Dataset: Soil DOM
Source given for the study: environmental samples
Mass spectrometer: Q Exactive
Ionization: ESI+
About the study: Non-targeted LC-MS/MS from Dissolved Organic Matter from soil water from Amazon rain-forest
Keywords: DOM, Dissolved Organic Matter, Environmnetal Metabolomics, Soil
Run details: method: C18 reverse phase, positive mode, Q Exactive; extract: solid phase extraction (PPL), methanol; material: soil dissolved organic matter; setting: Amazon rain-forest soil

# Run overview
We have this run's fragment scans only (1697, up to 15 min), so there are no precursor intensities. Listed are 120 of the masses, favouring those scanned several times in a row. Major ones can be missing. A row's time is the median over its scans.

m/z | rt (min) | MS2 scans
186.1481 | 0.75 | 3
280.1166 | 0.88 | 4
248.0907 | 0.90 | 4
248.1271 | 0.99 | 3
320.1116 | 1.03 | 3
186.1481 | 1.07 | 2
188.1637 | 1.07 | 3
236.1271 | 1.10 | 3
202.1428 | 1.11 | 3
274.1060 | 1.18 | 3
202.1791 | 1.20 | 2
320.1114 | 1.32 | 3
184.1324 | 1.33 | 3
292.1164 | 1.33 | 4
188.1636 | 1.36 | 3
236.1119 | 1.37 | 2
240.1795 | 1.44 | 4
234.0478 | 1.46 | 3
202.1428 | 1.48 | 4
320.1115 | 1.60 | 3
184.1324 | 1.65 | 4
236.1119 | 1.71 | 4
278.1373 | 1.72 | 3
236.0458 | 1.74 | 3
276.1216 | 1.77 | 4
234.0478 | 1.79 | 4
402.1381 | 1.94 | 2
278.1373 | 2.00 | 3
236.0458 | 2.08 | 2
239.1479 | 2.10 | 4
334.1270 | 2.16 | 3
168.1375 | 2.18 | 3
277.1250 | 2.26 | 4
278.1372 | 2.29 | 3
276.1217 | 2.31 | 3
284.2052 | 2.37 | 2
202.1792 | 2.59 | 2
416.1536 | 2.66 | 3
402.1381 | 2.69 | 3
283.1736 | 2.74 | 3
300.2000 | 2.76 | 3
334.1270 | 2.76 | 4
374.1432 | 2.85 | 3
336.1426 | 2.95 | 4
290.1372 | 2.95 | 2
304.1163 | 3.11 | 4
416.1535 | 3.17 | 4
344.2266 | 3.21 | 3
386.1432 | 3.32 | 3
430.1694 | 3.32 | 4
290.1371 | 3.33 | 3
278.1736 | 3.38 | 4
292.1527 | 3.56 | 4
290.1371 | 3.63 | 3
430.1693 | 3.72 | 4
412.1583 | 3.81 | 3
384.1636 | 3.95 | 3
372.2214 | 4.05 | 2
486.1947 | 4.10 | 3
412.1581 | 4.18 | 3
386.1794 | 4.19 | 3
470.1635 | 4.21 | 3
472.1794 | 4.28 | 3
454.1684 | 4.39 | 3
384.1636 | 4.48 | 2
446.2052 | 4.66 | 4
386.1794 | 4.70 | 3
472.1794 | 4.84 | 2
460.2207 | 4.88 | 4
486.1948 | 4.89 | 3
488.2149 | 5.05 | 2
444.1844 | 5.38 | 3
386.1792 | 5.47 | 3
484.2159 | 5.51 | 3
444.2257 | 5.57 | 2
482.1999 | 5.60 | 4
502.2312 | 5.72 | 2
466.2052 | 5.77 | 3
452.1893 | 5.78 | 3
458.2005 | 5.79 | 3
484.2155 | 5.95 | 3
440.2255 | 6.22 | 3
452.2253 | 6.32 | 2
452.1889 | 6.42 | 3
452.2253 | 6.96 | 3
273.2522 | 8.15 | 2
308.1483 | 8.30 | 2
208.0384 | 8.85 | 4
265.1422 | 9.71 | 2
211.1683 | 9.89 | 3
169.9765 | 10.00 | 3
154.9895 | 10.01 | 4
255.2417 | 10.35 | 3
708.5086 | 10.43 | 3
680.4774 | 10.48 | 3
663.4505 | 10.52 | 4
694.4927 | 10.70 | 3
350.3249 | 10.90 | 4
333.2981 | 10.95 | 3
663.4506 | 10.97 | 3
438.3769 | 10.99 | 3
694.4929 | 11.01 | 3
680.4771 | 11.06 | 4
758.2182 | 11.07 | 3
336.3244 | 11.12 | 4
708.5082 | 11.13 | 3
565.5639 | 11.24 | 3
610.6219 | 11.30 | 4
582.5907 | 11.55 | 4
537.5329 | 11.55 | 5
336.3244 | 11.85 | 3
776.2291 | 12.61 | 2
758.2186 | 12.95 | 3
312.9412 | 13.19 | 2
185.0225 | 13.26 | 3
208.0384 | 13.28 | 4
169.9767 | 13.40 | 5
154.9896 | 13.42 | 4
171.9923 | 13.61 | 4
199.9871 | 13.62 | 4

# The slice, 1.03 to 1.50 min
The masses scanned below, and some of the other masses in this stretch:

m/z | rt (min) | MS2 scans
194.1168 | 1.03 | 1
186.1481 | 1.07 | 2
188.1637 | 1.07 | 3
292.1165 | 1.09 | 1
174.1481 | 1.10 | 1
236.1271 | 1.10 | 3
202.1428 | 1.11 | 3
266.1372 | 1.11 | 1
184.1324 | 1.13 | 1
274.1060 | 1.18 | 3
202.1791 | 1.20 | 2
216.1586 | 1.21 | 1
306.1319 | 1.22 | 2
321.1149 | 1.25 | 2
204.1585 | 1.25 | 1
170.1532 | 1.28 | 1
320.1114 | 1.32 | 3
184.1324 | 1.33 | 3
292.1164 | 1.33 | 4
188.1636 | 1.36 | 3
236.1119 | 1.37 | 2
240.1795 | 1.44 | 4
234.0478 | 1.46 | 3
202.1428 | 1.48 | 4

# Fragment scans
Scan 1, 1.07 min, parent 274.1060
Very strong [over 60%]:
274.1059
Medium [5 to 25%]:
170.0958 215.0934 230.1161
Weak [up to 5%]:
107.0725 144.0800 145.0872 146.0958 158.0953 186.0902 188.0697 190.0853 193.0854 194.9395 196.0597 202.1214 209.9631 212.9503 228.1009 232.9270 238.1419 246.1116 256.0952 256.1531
C15H16NO4+; most likely C15H15NO4 as [M+H]+. No structure assigned.
Peak assignments:
- 107.0725: C7H9N+•
- 144.0800: C10H10N+
- 158.0953: C11H12N+
- 170.0958: C12H12N+
- 186.0902: C12H12NO+ (loss of C3H4O3)
- 190.0853: C11H12NO2+ (loss of C4H4O2)
- 196.0597: C9H10NO4+ (loss of C6H6)
- 202.1214: C13H16NO+ (loss of C2O3)
- 215.0934: C13H13NO2+•
- 228.1009: C14H14NO2+ (loss of CH2O2)
- 230.1161: C14H16NO2+ (loss of CO2)
- 246.1116: C14H16NO3+ (loss of CO)
- 256.0952: C15H14NO3+ (loss of H2O)
- 274.1059: precursor

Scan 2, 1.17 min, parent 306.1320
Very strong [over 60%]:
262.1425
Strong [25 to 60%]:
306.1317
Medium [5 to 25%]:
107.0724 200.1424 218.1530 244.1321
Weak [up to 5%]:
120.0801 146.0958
Best ion formula, uncertain: C16H20NO5+.
Peak assignments:
- 107.0724: C7H9N+•
- 120.0801: C8H10N+
- 146.0958: C10H12N+
- 200.1424: C14H18N+
- 218.1530: C14H20NO+ (loss of C2O4)
- 244.1321: C15H18NO2+ (loss of CH2O3)
- 262.1425: C15H20NO3+ (loss of CO2)
- 306.1317: precursor

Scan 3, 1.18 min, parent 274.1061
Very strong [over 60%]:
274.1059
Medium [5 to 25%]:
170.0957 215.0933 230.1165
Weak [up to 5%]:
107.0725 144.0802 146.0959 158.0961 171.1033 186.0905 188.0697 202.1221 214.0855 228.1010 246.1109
Composition C15H16NO4+; not identified further.
Peak assignments:
- 144.0802: C10H10N+
- 146.0959: C10H12N+
- 158.0961: C11H12N+
- 170.0957: C12H12N+
- 186.0905: C12H12NO+ (loss of C3H4O3)
- 202.1221: C13H16NO+ (loss of C2O3)
- 214.0855: C13H12NO2+ (loss of C2H4O2)
- 215.0933: C13H13NO2+•
- 230.1165: C14H16NO2+ (loss of CO2)
- 246.1109: C14H16NO3+ (loss of CO)
- 274.1059: precursor

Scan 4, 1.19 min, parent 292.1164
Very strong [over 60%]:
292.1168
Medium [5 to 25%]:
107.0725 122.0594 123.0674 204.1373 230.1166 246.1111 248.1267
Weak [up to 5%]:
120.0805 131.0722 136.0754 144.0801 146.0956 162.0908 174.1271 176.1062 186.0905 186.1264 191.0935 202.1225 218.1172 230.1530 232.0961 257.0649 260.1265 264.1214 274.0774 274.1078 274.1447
Composition C15H18NO5+; not identified further.
Peak assignments:
- 107.0725: C7H9N+•
- 120.0805: C8H10N+
- 122.0594: C7H8NO+
- 123.0674: C7H9NO+•
- 131.0722: C9H9N+•
- 136.0754: C8H10NO+
- 144.0801: C10H10N+
- 146.0956: C10H12N+
- 162.0908: C10H12NO+
- 174.1271: C12H16N+
- 176.1062: C11H14NO+
- 186.1264: C13H16N+
- 191.0935: C11H13NO2+•
- 204.1373: C13H18NO+ (loss of C2O4)
- 218.1172: C13H16NO2+ (loss of C2H2O3)
- 230.1166: C14H16NO2+ (loss of CH2O3)
- 232.0961: C13H14NO3+ (loss of C2H4O2)
- 246.1111: C14H16NO3+ (loss of CH2O2)
- 248.1267: C14H18NO3+ (loss of CO2)
- 264.1214: C14H18NO4+ (loss of CO)
- 292.1168: precursor

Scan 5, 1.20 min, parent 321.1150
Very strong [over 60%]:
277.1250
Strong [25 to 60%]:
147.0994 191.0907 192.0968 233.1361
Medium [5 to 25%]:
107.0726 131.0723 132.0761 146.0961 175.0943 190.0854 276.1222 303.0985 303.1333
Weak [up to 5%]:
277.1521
Mass differences fit CO2 to 277.1250. No formula scored well. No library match.

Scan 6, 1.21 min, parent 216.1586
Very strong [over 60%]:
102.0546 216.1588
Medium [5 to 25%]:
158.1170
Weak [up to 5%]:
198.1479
C11H22NO3+; most likely C11H21NO3 as [M+H]+. No structure assigned.
Peak assignments:
- 102.0546: C4H8NO2+
- 158.1170: C8H16NO2+ (loss of C3H6O)
- 198.1479: C11H20NO2+ (loss of H2O)
- 216.1588: precursor

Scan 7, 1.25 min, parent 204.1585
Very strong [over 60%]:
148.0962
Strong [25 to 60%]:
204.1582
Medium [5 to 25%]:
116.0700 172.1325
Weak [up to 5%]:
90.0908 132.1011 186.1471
Composition C10H22NO3+; not identified further.
Peak assignments:
- 90.0908: C4H12NO+
- 116.0700: C5H10NO2+ (loss of C5H12O)
- 132.1011: C6H14NO2+ (loss of C4H8O)
- 148.0962: C6H14NO3+ (loss of C4H8)
- 172.1325: C9H18NO2+ (loss of CH4O)
- 204.1582: precursor

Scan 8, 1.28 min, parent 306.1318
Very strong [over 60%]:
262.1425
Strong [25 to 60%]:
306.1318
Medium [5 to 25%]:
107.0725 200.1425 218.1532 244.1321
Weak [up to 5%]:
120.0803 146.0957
Best ion formula, uncertain: C16H20NO5+.
Peak assignments:
- 107.0725: C7H9N+•
- 146.0957: C10H12N+
- 200.1425: C14H18N+
- 218.1532: C14H20NO+ (loss of C2O4)
- 244.1321: C15H18NO2+ (loss of CH2O3)
- 262.1425: C15H20NO3+ (loss of CO2)
- 306.1318: precursor

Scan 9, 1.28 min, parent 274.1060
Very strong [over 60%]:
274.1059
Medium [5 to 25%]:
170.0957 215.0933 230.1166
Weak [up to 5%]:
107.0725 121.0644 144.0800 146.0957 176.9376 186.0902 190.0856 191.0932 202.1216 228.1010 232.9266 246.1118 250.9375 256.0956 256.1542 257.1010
C15H16NO4+; most likely C15H15NO4 as [M+H]+. No structure assigned.
Peak assignments:
- 107.0725: C7H9N+•
- 121.0644: C8H9O+
- 144.0800: C10H10N+
- 146.0957: C10H12N+
- 170.0957: C12H12N+
- 186.0902: C12H12NO+ (loss of C3H4O3)
- 190.0856: C11H12NO2+ (loss of C4H4O2)
- 202.1216: C13H16NO+ (loss of C2O3)
- 215.0933: C13H13NO2+•
- 228.1010: C14H14NO2+ (loss of CH2O2)
- 230.1166: C14H16NO2+ (loss of CO2)
- 246.1118: C14H16NO3+ (loss of CO)
- 256.0956: C15H14NO3+ (loss of H2O)
- 274.1059: precursor

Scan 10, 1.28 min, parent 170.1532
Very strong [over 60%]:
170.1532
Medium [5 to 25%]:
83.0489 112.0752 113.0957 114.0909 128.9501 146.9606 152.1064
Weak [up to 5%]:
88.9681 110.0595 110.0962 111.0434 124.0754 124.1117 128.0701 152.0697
Composition C10H20NO+; not identified further.
Peak assignments:
- 83.0489: C5H7O+ (loss of C5H13N)
- 110.0962: C7H12N+ (loss of C3H8O)
- 112.0752: C6H10NO+ (loss of C4H10)
- 113.0957: C7H13O+ (loss of C3H7N)
- 114.0909: C6H12NO+ (loss of C4H8)
- 124.1117: C8H14N+ (loss of C2H6O)
- 170.1532: precursor

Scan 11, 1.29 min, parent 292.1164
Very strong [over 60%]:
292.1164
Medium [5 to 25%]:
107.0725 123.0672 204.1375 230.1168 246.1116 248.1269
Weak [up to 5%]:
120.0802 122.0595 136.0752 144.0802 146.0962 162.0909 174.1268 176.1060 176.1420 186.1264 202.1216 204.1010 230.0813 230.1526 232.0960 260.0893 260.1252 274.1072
Composition C15H18NO5+; not identified further.
Peak assignments:
- 107.0725: C7H9N+•
- 122.0595: C7H8NO+
- 123.0672: C7H9NO+•
- 136.0752: C8H10NO+
- 144.0802: C10H10N+
- 146.0962: C10H12N+
- 162.0909: C10H12NO+
- 174.1268: C12H16N+
- 176.1420: C12H18N+
- 186.1264: C13H16N+
- 202.1216: C13H16NO+ (loss of C2H2O4)
- 204.1375: C13H18NO+ (loss of C2O4)
- 230.1168: C14H16NO2+ (loss of CH2O3)
- 232.0960: C13H14NO3+ (loss of C2H4O2)
- 246.1116: C14H16NO3+ (loss of CH2O2)
- 248.1269: C14H18NO3+ (loss of CO2)
- 274.1072: C15H16NO4+ (loss of H2O)
- 292.1164: precursor

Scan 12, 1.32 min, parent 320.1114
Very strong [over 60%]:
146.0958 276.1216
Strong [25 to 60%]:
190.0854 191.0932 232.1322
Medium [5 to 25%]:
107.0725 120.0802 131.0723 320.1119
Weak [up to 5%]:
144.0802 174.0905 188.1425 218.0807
Best ion formula, uncertain: C16H18NO6+. This ion alone may not settle the call.
Peak assignments:
- 107.0725: C7H9N+•
- 120.0802: C8H10N+
- 131.0723: C9H9N+•
- 146.0958: C10H12N+
- 174.0905: C11H12NO+
- 188.1425: C13H18N+
- 190.0854: C11H12NO2+
- 191.0932: C11H13NO2+•
- 218.0807: C12H12NO3+
- 232.1322: C14H18NO2+ (loss of C2O4)
- 276.1216: C15H18NO4+ (loss of CO2)
- 320.1119: precursor

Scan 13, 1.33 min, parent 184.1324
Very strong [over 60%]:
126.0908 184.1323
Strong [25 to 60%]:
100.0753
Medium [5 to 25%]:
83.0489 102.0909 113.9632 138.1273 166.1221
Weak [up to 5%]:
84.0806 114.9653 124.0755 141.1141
Composition C10H18NO2+; not identified further.
Peak assignments:
- 83.0489: C5H7O+
- 84.0806: C5H10N+
- 100.0753: C5H10NO+ (loss of C5H8O)
- 102.0909: C5H12NO+ (loss of C5H6O)
- 124.0755: C7H10NO+ (loss of C3H8O)
- 126.0908: C7H12NO+ (loss of C3H6O)
- 138.1273: C9H16N+ (loss of CH2O2)
- 166.1221: C10H16NO+ (loss of H2O)
- 184.1323: precursor

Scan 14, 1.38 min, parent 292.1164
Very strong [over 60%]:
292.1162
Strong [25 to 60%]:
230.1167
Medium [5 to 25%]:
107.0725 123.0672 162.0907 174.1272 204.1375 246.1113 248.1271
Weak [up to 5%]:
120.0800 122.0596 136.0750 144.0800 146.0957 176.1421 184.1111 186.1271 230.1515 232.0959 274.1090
Composition C15H18NO5+; not identified further.
Peak assignments:
- 107.0725: C7H9N+•
- 122.0596: C7H8NO+
- 123.0672: C7H9NO+•
- 136.0750: C8H10NO+
- 144.0800: C10H10N+
- 146.0957: C10H12N+
- 162.0907: C10H12NO+
- 174.1272: C12H16N+
- 176.1421: C12H18N+
- 184.1111: C13H14N+
- 186.1271: C13H16N+
- 204.1375: C13H18NO+ (loss of C2O4)
- 230.1167: C14H16NO2+ (loss of CH2O3)
- 232.0959: C13H14NO3+ (loss of C2H4O2)
- 246.1113: C14H16NO3+ (loss of CH2O2)
- 248.1271: C14H18NO3+ (loss of CO2)
- 292.1162: precursor

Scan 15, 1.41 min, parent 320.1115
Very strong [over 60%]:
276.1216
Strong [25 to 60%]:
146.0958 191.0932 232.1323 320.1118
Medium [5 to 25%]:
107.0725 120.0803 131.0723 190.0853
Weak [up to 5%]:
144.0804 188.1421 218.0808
Best ion formula, uncertain: C16H18NO6+. This ion alone may not settle the call.
Peak assignments:
- 107.0725: C7H9N+•
- 120.0803: C8H10N+
- 131.0723: C9H9N+•
- 144.0804: C10H10N+
- 146.0958: C10H12N+
- 190.0853: C11H12NO2+
- 191.0932: C11H13NO2+•
- 232.1323: C14H18NO2+ (loss of C2O4)
- 276.1216: C15H18NO4+ (loss of CO2)
- 320.1118: precursor

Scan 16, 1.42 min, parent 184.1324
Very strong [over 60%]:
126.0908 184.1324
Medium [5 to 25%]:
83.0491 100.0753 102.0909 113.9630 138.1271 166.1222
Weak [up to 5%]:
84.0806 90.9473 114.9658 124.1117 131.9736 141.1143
Composition C10H18NO2+; not identified further.
Peak assignments:
- 83.0491: C5H7O+
- 84.0806: C5H10N+
- 100.0753: C5H10NO+ (loss of C5H8O)
- 102.0909: C5H12NO+ (loss of C5H6O)
- 124.1117: C8H14N+ (loss of C2H4O2)
- 126.0908: C7H12NO+ (loss of C3H6O)
- 138.1271: C9H16N+ (loss of CH2O2)
- 166.1222: C10H16NO+ (loss of H2O)
- 184.1324: precursor

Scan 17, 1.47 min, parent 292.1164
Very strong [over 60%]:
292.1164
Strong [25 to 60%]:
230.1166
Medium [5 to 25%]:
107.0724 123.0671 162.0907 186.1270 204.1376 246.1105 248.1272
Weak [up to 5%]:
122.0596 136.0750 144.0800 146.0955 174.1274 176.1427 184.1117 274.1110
Composition C15H18NO5+; not identified further.
Peak assignments:
- 107.0724: C7H9N+•
- 122.0596: C7H8NO+
- 123.0671: C7H9NO+•
- 136.0750: C8H10NO+
- 144.0800: C10H10N+
- 146.0955: C10H12N+
- 162.0907: C10H12NO+
- 174.1274: C12H16N+
- 176.1427: C12H18N+
- 186.1270: C13H16N+
- 204.1376: C13H18NO+ (loss of C2O4)
- 230.1166: C14H16NO2+ (loss of CH2O3)
- 246.1105: C14H16NO3+ (loss of CH2O2)
- 248.1272: C14H18NO3+ (loss of CO2)
- 292.1164: precursor

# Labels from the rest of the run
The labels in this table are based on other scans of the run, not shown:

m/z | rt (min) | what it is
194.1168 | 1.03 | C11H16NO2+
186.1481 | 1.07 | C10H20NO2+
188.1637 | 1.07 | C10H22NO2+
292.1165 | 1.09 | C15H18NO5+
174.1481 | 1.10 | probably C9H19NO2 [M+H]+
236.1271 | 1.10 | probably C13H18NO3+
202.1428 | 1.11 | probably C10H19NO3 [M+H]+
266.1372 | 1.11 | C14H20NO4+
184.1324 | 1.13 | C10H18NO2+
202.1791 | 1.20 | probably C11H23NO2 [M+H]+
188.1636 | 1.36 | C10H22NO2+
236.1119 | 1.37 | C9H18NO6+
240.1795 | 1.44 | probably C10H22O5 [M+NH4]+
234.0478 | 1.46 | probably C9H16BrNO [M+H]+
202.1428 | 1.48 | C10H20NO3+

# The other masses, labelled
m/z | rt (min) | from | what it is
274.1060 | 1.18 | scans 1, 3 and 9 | probably C15H15NO4 [M+H]+
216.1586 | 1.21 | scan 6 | probably C11H21NO3 [M+H]+
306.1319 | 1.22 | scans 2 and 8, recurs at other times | tentatively C16H20NO5+ (perhaps background, or a peak's tail)
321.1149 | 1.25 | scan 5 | unlabelled
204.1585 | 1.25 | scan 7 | C10H22NO3+
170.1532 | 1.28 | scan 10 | C10H20NO+
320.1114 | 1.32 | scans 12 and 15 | tentatively C16H18NO6+
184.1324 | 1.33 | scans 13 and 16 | C10H18NO2+
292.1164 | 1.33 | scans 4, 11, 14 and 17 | C15H18NO5+